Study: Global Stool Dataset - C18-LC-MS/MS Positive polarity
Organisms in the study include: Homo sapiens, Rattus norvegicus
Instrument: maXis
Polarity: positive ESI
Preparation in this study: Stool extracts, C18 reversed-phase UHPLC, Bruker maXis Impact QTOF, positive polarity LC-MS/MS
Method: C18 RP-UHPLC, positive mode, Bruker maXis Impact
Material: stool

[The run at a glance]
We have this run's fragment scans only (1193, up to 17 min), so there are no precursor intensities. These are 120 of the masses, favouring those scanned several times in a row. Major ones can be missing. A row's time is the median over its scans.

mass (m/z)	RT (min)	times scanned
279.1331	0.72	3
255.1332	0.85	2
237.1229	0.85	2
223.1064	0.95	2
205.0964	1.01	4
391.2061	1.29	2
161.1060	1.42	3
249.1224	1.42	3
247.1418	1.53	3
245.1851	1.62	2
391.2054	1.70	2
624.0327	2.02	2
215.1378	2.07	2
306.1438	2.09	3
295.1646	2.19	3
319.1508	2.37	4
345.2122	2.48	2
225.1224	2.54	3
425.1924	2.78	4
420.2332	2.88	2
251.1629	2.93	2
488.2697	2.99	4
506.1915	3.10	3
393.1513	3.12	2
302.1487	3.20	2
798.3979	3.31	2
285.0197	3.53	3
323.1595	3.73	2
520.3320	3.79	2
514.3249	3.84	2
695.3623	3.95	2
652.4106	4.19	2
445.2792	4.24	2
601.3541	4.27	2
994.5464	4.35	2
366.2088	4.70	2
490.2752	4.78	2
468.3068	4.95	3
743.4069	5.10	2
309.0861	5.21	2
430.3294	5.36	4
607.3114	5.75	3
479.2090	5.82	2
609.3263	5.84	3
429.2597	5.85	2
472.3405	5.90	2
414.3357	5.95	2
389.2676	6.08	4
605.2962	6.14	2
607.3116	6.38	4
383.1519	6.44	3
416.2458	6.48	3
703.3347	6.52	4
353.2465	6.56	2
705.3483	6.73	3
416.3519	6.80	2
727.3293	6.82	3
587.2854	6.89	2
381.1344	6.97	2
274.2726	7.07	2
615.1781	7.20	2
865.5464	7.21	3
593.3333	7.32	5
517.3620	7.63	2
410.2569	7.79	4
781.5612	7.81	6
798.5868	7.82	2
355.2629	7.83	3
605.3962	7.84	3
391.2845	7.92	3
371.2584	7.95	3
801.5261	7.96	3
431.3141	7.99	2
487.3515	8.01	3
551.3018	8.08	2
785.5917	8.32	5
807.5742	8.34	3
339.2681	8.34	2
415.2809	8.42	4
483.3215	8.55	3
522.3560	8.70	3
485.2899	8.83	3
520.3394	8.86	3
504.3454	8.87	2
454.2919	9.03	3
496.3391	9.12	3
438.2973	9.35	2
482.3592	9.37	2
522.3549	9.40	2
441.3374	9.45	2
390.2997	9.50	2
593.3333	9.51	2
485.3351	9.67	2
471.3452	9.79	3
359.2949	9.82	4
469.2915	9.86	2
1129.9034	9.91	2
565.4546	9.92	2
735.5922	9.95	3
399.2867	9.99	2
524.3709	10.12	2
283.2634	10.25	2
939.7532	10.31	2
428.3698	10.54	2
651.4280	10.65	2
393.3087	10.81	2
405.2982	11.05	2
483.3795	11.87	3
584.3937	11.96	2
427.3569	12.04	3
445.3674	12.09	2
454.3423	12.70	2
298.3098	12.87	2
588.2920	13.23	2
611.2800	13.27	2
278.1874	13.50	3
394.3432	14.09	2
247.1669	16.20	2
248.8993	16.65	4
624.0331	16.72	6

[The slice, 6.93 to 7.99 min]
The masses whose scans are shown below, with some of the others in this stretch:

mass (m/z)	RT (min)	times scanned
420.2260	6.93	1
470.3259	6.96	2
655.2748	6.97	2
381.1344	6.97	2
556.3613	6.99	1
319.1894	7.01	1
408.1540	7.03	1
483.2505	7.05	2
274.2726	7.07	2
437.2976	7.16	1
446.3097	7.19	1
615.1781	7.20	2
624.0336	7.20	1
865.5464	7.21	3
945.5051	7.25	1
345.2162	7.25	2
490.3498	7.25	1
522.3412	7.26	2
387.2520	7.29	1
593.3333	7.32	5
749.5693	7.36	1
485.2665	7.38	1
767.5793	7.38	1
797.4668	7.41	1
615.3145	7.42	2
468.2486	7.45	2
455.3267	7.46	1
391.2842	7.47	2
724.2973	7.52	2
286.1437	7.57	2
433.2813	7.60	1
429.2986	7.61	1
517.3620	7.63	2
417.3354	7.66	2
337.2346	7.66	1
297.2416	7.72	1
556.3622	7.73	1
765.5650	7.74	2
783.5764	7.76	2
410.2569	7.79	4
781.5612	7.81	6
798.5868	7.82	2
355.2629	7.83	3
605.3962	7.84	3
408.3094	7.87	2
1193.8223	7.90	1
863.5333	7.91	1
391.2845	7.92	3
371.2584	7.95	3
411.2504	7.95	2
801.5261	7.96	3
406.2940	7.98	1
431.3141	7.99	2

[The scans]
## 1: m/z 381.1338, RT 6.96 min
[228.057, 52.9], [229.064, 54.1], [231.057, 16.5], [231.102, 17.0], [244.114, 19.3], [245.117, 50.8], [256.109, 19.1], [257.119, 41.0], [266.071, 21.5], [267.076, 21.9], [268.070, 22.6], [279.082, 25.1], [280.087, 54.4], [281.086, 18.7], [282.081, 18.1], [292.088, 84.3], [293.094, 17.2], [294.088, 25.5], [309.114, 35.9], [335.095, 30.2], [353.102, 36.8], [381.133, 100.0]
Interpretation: Ion formula probably C22H22ClN2O2+.

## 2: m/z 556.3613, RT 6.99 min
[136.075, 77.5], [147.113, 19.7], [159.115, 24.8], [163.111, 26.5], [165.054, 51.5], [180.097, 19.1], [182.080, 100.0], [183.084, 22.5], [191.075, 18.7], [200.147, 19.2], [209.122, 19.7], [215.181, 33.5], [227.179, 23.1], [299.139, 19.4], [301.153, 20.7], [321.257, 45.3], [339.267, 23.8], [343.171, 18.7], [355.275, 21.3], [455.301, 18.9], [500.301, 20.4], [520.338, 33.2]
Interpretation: [M+H]+ of C33H49NO6; probably Tyr-CDCA, CC(CCC(=O)NC(Cc1ccc(O)cc1)C(=O)O)C1CCC2C3C(O)CC4CC(O)CCC4(C)C3CCC12C or a near isomer. Confidence 0.74. Likely class: Steroids and steroid derivatives.
Assigned peaks: 136.075 C8H10NO+; 163.111 C11H15O+; 165.054 C9H9O3+; 182.080 C9H12NO3+; 227.179 C17H23+; 321.257 C24H33+; 339.267 C24H35O+; 455.301 C28H41NO4+•; 520.338 C33H46NO4+ (loss of 2 H2O)
Candidates for C33H49NO6 [M+H]+, with the chance of each: Tyr-CDCA, CC(CCC(=O)NC(Cc1ccc(O)cc1)C(=O)O)C1CCC2C3C(O)CC4CC(O)CCC4(C)C3CCC12C: 0.23; Tyr-DCA, CC(CCC(=O)NC(Cc1ccc(O)cc1)C(=O)O)C1CCC2C3CCC4CC(O)CCC4(C)C3CC(O)C12C: 0.06; none of these: 0.71

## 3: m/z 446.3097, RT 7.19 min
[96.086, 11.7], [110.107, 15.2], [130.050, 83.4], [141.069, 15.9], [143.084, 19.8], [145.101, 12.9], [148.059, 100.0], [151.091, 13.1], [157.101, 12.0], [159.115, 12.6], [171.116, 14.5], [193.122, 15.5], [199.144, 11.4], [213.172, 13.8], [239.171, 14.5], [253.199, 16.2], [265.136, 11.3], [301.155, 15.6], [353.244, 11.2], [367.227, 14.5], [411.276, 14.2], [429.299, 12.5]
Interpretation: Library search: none. No formula scored well. Small ions: 171.116 C13H15+, 159.115 C12H15+, 145.101 C11H13+, 143.084 C11H11+, 141.069 C11H9+, 130.050 C5H8NO3+.

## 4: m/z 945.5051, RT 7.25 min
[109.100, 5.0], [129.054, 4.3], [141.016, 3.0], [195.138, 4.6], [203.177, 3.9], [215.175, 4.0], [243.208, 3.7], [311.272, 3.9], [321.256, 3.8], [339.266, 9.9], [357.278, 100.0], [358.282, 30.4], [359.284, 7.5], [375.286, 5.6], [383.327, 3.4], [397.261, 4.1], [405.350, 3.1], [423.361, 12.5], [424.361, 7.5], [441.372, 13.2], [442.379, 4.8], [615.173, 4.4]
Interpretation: Ion formula probably C48H81O14S2+. A better scan would help confirm this. Confidence 0.89.
Assigned peaks: 109.100 C8H13+; 129.054 C6H9O3+; 339.266 C24H35O+; 357.278 C24H37O2+; 375.286 C24H39O3+; 397.261 C19H41O6S+

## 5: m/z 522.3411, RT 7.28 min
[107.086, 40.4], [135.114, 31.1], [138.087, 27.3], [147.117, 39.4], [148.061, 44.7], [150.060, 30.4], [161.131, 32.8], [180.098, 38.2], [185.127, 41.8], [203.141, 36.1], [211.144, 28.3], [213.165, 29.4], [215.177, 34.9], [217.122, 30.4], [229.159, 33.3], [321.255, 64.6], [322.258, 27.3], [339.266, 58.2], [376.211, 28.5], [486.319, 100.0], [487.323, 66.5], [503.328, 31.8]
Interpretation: The ion is C29H48NO7+.

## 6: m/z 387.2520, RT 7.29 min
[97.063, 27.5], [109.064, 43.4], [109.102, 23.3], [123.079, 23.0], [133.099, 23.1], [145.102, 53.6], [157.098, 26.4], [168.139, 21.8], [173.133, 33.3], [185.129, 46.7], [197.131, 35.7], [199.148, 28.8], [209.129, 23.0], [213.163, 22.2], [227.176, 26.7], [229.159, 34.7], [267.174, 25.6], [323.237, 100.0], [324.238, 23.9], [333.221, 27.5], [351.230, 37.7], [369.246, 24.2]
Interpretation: C24H35O4+; most likely C24H34O4 as [M+H]+. No structure assigned.

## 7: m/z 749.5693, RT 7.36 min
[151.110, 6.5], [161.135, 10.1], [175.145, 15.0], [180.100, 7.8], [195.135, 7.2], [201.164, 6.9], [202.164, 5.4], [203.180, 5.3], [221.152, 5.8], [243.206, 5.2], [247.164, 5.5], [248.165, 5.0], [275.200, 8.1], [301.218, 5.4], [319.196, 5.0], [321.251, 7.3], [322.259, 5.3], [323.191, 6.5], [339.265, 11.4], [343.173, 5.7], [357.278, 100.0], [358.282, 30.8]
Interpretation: Ion formula probably C48H77O6+. A better scan would help confirm this. Confidence 0.80.
Assigned peaks: 151.110 C10H15O+; 201.164 C15H21+; 221.152 C14H21O2+; 275.200 C18H27O2+; 339.265 C24H35O+; 357.278 C24H37O2+

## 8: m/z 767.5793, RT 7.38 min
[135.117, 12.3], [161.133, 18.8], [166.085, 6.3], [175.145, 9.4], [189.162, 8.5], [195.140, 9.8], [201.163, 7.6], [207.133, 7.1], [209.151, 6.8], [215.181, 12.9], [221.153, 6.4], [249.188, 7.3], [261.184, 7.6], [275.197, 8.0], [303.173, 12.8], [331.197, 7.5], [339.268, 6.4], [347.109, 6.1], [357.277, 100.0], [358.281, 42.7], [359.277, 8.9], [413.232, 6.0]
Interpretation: C48H79O7+; most likely C48H78O7 as [M+H]+. No structure assigned. Confidence 0.79. Likely class: Steroids and steroid derivatives.
Assigned peaks: 135.117 C10H15+; 201.163 C15H21+; 221.153 C14H21O2+; 261.184 C17H25O2+; 303.173 C22H23O+; 339.268 C24H35O+; 347.109 C18H19O7+; 357.277 C24H37O2+; 359.277 C20H39O5+; 413.232 C25H33O5+

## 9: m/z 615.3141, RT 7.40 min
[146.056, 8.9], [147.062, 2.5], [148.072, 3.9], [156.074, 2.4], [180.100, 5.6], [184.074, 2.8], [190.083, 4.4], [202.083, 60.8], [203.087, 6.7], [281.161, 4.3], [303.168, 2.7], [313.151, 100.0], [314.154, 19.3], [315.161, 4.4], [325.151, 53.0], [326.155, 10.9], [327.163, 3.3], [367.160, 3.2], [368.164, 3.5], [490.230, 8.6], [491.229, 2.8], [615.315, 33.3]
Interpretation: [M+Na]+ of C33H44N4O6, probably Urobilinogen, CCC1=C(C)C(Cc2[nH]c(Cc3[nH]c(CC4NC(=O)C(C)=C4CC)c(C)c3CCC(=O)O)c(CCC(=O)O)c2C)NC1=O. Confidence 0.71. Likely class: Tetrapyrroles and derivatives.
Assigned peaks: 146.056 C4H8N3O3+; 190.083 C9H13NNaO2+; 202.083 C10H13NNaO2+; 281.161 C16H22N2NaO+; 315.161 C11H24N4NaO5+; 615.315 C33H44N4NaO6+ precursor
Candidates for C33H44N4O6 [M+Na]+, with the chance of each: Urobilinogen, CCC1=C(C)C(Cc2[nH]c(Cc3[nH]c(CC4NC(=O)C(C)=C4CC)c(C)c3CCC(=O)O)c(CCC(=O)O)c2C)NC1=O: 0.71; CCC1=C(C)C(Cc2[nH]c(Cc3[nH]c(CC4NC(=O)C(CC)=C4C)c(C)c3CCC(=O)O)c(CCC(=O)O)c2C)NC1=O: 0.08; none of these: 0.21

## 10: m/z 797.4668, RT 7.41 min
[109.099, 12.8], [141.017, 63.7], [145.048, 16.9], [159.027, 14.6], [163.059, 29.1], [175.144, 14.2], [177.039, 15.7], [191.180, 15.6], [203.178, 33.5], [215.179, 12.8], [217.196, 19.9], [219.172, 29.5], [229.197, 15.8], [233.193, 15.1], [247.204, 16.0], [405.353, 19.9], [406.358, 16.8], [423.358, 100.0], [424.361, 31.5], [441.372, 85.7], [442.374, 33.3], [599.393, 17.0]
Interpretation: [M+H]+ of C42H68O14; a weak lead is Soyasaponin III, CC1(C)CC(O)C2(C)CCC3(C)C(=CCC4C5(C)CCC(OC6OC(C(=O)O)C(O)C(O)C6OC6OC(CO)C(O)C(O)C6O)C(C)(CO)C5CCC43C)C2C1 or something close to it. Confidence 0.65.
Assigned peaks: 141.017 C6H5O4+; 145.048 C6H9O4+; 159.027 C6H7O5+; 163.059 C6H11O5+; 177.039 C6H9O6+; 203.178 C15H23+; 215.179 C16H23+; 247.204 C17H27O+; 406.358 C30H46+•; 423.358 C30H47O+; 441.372 C30H49O2+; 599.393 C36H55O7+

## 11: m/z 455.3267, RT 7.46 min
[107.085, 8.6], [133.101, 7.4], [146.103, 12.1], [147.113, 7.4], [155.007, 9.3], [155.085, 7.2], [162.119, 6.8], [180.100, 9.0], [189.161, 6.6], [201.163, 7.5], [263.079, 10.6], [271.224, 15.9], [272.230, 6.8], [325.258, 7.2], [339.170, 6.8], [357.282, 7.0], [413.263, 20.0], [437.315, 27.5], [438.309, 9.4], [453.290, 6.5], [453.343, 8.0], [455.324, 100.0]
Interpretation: Ion formula probably C28H43N2O3+.

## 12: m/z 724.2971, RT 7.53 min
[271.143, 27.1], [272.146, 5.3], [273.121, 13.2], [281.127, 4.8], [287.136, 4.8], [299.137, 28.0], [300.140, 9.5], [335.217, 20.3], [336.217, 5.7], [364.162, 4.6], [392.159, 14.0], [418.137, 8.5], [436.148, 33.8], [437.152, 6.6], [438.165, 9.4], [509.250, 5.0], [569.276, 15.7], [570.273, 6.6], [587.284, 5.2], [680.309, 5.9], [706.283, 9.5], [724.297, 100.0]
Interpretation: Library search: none. No formula scored well. Mass differences fit H2O to 706.283.

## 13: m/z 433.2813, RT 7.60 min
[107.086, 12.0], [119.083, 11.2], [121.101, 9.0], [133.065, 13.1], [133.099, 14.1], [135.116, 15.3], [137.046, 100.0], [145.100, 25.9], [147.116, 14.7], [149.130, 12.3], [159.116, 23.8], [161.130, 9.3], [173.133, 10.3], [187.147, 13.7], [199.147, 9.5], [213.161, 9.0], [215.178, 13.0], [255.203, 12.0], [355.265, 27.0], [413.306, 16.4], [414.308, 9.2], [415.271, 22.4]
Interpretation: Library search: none. No formula scored well. Mass differences fit H2O to 415.271. Small ions: 173.133 C13H17+, 159.116 C12H15+, 147.116 C11H15+, 145.100 C11H13+, 135.116 C10H15+, 121.101 C9H13+, 107.086 C8H11+.

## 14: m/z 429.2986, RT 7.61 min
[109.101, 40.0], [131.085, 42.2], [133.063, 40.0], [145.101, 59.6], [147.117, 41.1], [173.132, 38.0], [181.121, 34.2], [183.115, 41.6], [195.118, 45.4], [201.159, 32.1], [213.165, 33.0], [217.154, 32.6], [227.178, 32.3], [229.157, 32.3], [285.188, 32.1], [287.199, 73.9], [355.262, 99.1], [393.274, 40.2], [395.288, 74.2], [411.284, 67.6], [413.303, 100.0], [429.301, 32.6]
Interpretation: The ion is C27H41O4+.

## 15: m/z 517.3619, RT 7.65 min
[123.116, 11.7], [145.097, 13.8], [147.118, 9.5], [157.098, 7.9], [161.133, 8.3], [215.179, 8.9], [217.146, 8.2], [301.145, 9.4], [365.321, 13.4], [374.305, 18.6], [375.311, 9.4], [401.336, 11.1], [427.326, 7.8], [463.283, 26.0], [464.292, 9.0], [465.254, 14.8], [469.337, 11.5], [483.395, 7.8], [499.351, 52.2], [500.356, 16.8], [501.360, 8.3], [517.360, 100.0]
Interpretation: Ion formula probably C30H49N2O5+.

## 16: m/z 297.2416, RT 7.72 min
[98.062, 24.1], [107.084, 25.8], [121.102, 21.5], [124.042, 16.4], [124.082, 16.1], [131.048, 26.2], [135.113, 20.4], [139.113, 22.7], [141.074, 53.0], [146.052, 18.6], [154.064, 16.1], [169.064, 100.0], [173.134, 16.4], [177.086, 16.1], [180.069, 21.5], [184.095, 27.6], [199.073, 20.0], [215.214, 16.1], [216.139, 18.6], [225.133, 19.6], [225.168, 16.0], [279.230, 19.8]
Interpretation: Ion formula probably C18H33O3+. Much of the strong signal is not assigned to this ion.

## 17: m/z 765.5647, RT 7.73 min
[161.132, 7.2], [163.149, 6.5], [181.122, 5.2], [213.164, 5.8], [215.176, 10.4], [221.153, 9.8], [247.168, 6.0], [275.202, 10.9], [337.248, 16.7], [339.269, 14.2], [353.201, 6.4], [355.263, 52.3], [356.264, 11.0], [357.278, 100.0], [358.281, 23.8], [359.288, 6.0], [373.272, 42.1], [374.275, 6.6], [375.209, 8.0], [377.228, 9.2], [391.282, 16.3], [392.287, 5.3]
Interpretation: Ion formula probably C48H77O7+. Confidence 0.76.
Assigned peaks: 161.132 C12H17+; 181.122 C11H17O2+; 221.153 C14H21O2+; 247.168 C16H23O2+; 355.263 C24H35O2+; 357.278 C24H37O2+; 373.272 C24H37O3+; 375.209 C29H27+; 391.282 C24H39O4+

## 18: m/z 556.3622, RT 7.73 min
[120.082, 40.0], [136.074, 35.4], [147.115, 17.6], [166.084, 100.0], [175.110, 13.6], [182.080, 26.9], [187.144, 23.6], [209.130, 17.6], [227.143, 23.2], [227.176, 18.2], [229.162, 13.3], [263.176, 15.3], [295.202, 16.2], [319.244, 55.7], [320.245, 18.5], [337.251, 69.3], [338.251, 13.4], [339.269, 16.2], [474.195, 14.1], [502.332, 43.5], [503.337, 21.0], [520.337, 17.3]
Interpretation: [M+H]+ of C33H49NO6; probably Phe-CA, CC(CCC(=O)NC(Cc1ccccc1)C(=O)O)C1CCC2C3C(O)CC4CC(O)CCC4(C)C3CC(O)C12C or a near isomer.

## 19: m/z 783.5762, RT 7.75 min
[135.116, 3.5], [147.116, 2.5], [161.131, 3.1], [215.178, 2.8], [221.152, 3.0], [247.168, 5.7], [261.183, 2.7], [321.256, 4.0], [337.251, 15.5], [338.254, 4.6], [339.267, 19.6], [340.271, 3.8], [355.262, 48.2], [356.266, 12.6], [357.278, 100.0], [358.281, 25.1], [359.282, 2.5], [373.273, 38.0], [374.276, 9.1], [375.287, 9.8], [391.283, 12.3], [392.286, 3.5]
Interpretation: [M+H]+ of C48H78O8; a weak lead is CC(CCC(=O)O)C1CCC2C3C(O)CC4CC(OC(=O)CCC(C)C5CCC6C7C(O)CC8CC(O)CCC8(C)C7CC(O)C56C)CCC4(C)C3CCC12C or something close to it. Confidence 0.52.
Assigned peaks: 247.168 C16H23O2+; 321.256 C24H33+; 337.251 C24H33O+; 339.267 C24H35O+; 355.262 C24H35O2+; 357.278 C24H37O2+; 373.273 C24H37O3+; 375.287 C24H39O3+; 391.283 C24H39O4+
Candidates for C48H78O8 [M+H]+, with the chance of each: CC(CCC(=O)O)C1CCC2C3C(O)CC4CC(OC(=O)CCC(C)C5CCC6C7C(O)CC8CC(O)CCC8(C)C7CC(O)C56C)CCC4(C)C3CCC12C: 0.26; CC(CCC(=O)OC1CCC2(C)C(C1)CC(O)C1C2CC(O)C2(C)C(C(C)CCC(=O)O)CCC12)C1CCC2C3CCC4CC(O)CCC4(C)C3CC(O)C12C: 0.10; CC(CCC(=O)OC1CCC2(C)C(C1)CC(O)C1C2CC(O)C2(C)C(C(C)CCC(=O)O)CCC12)C1CCC2C3C(O)CC4CC(O)CCC4(C)C3CCC12C: 0.07; none of these: 0.57

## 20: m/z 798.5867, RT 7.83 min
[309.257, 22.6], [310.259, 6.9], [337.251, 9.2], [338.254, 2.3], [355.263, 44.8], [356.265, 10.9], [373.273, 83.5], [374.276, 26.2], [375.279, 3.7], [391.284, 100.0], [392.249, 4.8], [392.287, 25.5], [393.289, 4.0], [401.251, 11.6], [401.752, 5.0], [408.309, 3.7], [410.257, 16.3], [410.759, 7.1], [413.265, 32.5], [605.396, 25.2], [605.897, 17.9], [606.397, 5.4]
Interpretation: The ion is C48H80NO8+. This ion alone may not settle the call. Confidence 0.96.
Assigned peaks: 309.257 C23H33+; 337.251 C24H33O+; 355.263 C24H35O2+; 373.273 C24H37O3+; 391.284 C24H39O4+; 401.251 C21H37O7+; 410.257 C30H34O+•; 413.265 C26H37O4+

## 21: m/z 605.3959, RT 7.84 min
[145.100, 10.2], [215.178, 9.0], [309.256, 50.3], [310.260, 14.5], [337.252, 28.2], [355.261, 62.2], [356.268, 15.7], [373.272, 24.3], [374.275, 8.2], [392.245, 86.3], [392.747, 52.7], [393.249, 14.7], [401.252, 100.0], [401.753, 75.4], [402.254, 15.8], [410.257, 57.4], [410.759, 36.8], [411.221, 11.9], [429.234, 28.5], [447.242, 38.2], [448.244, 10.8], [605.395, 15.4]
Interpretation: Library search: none. No formula scored well. Small ions: 145.100 C11H13+.

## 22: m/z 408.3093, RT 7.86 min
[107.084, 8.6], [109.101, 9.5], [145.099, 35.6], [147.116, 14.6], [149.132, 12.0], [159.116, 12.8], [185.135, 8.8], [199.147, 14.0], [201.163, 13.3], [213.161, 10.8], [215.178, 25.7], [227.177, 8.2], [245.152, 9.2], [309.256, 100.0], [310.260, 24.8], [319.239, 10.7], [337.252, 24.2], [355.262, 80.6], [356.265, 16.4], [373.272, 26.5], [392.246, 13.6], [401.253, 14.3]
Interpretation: Tentatively 12-Ketolithocholic acid, CC(CCC(=O)O)C1CCC2C3CCC4CC(O)CCC4(C)C3CC(=O)C12C (C24H38O4, [M+NH4]+). Confidence 0.56. Likely class: Steroids and steroid derivatives.
Assigned peaks: 107.084 C8H11+; 109.101 C8H13+; 147.116 C11H15+; 149.132 C11H17+; 159.116 C12H15+; 199.147 C15H19+; 201.163 C15H21+; 215.178 C16H23+; 309.256 C23H33+; 319.239 C24H31+; 337.252 C24H33O+; 355.262 C24H35O2+ (loss of 2 H2O + NH3); 373.272 C24H37O3+ (loss of H2O + NH3)
Candidates for C24H38O4 [M+NH4]+, with the chance of each: 12-Ketolithocholic acid, CC(CCC(=O)O)C1CCC2C3CCC4CC(O)CCC4(C)C3CC(=O)C12C: 0.56; 7beta-Hydroxy-12-oxo-5beta-cholan-24-oic Acid, CC(CCC(=O)O)C1CCC2C3C(O)CC4CCCCC4(C)C3CC(=O)C12C: 0.07; 3a,7k-chenodeoxy-cholic-acid, CC(CCC(=O)O)C1CCC2C3C(=O)CC4CC(O)CCC4(C)C3CCC12C: 0.06; none of these: 0.31

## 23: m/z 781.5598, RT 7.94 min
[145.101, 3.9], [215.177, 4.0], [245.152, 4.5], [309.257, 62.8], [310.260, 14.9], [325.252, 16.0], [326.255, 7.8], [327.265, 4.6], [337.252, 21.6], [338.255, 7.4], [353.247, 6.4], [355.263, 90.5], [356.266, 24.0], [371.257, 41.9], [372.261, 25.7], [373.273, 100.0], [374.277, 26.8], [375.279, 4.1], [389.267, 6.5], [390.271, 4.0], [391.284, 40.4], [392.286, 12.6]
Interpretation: Comes out with scan 22, and together they fit one molecule, C24H38O4, as [M+NH4]+ there and [2M+H]+ here. So this ion is probably C48H77O8+.
Assigned peaks: 245.152 C16H21O2+; 309.257 C23H33+; 325.252 C23H33O+; 337.252 C24H33O+; 353.247 C24H33O2+; 355.263 C24H35O2+; 371.257 C24H35O3+; 373.273 C24H37O3+; 389.267 C24H37O4+; 391.284 C24H39O4+

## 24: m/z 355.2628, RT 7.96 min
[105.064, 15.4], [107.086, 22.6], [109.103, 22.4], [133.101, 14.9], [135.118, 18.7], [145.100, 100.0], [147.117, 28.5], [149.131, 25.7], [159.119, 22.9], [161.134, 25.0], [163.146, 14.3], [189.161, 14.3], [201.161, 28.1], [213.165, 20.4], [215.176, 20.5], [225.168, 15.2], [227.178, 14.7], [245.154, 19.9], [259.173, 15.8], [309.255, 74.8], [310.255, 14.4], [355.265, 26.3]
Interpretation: Elutes with scan 22, and the two masses fit one molecule, C24H38O4, as [M+NH4]+ there and [M+H-2H2O]+ here. So this ion is probably C24H35O2+.

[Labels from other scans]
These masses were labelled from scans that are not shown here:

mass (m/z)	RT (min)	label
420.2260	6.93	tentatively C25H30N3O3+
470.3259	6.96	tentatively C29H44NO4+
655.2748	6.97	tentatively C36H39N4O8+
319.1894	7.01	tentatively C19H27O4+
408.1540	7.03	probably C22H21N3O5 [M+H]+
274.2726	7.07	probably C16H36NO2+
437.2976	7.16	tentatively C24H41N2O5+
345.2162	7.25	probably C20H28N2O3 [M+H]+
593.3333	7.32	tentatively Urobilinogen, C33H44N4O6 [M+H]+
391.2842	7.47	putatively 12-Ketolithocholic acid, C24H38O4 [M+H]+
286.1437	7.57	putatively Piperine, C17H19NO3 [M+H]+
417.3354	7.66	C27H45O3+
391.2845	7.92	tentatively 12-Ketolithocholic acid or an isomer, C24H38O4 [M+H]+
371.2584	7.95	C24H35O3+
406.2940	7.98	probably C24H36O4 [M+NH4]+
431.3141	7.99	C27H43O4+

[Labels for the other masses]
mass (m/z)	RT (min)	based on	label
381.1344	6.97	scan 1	tentatively C22H22ClN2O2+
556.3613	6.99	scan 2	likely Tyr-CDCA or an isomer, C33H49NO6 [M+H]+
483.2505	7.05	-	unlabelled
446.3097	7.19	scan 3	unlabelled
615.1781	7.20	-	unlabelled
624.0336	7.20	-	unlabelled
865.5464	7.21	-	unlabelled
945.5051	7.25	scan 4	tentatively C48H81O14S2+
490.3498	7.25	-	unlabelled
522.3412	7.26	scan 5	probably C29H48NO7+
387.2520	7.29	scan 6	probably C24H34O4 [M+H]+
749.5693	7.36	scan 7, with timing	probably [M+H-H2O]+ of the molecule that gives 767.5793 (C48H78O7)
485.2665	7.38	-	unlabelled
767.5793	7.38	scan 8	probably C48H78O7 [M+H]+
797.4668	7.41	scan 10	tentatively Soyasaponin III or an isomer, C42H68O14 [M+H]+
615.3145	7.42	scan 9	likely Urobilinogen, C33H44N4O6 [M+Na]+
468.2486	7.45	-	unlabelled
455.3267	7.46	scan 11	tentatively C28H43N2O3+
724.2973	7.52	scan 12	unlabelled
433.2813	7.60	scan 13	unlabelled
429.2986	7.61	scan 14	probably C27H41O4+
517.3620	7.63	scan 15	tentatively C30H49N2O5+
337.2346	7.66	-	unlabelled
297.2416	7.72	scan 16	tentatively C18H33O3+ (the spectrum may be mixed)
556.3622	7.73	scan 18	likely Phe-CA or an isomer, C33H49NO6 [M+H]+
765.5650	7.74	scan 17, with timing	probably [M+H-H2O]+ of the molecule that gives 783.5764 (C48H78O8)
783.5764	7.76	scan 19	tentatively CC(CCC(=O)O)C1CCC2C3C(O)CC4CC(OC(=O)CCC(C)C5CCC6C7C(O)CC8CC(O)CCC8(C)C7CC(O)C56C)CCC4(C)C3CCC12C or an isomer, C48H78O8 [M+H]+
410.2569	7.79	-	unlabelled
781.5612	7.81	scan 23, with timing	probably [2M+H]+ of the molecule that gives 408.3094 (tentatively 12-Ketolithocholic acid)
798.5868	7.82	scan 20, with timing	probably [2M+NH4]+ of the molecule that gives 408.3094 (tentatively 12-Ketolithocholic acid)
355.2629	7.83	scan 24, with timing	probably [M+H-2H2O]+ of the molecule that gives 408.3094 (tentatively 12-Ketolithocholic acid)
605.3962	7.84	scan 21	unlabelled
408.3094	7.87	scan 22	tentatively 12-Ketolithocholic acid, C24H38O4 [M+NH4]+
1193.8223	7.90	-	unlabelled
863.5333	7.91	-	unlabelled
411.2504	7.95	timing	probably [M+Na]+ of the molecule that gives 406.2940 (C24H36O4)
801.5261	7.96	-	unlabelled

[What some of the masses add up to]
- At 7.38 min, 2 masses probably come from one molecule, C48H78O7: 767.5793 [M+H]+ and 749.5693 [M+H-H2O]+.
- At 7.76 min, 2 masses probably come from one molecule, tentatively CC(CCC(=O)O)C1CCC2C3C(O)CC4CC(OC(=O)CCC(C)C5CCC6C7C(O)CC8CC(O)CCC8(C)C7CC(O)C56C)CCC4(C)C3CCC12C or an isomer (C48H78O8): 783.5764 [M+H]+ and 765.5650 [M+H-H2O]+.
- At 7.87 min, 4 masses probably come from one molecule, tentatively 12-Ketolithocholic acid (C24H38O4): 408.3094 [M+NH4]+, 355.2629 [M+H-2H2O]+, 781.5612 [2M+H]+ and 798.5868 [2M+NH4]+.
- At 7.98 min, 2 masses probably come from one molecule, C24H36O4: 406.2940 [M+NH4]+ and 411.2504 [M+Na]+.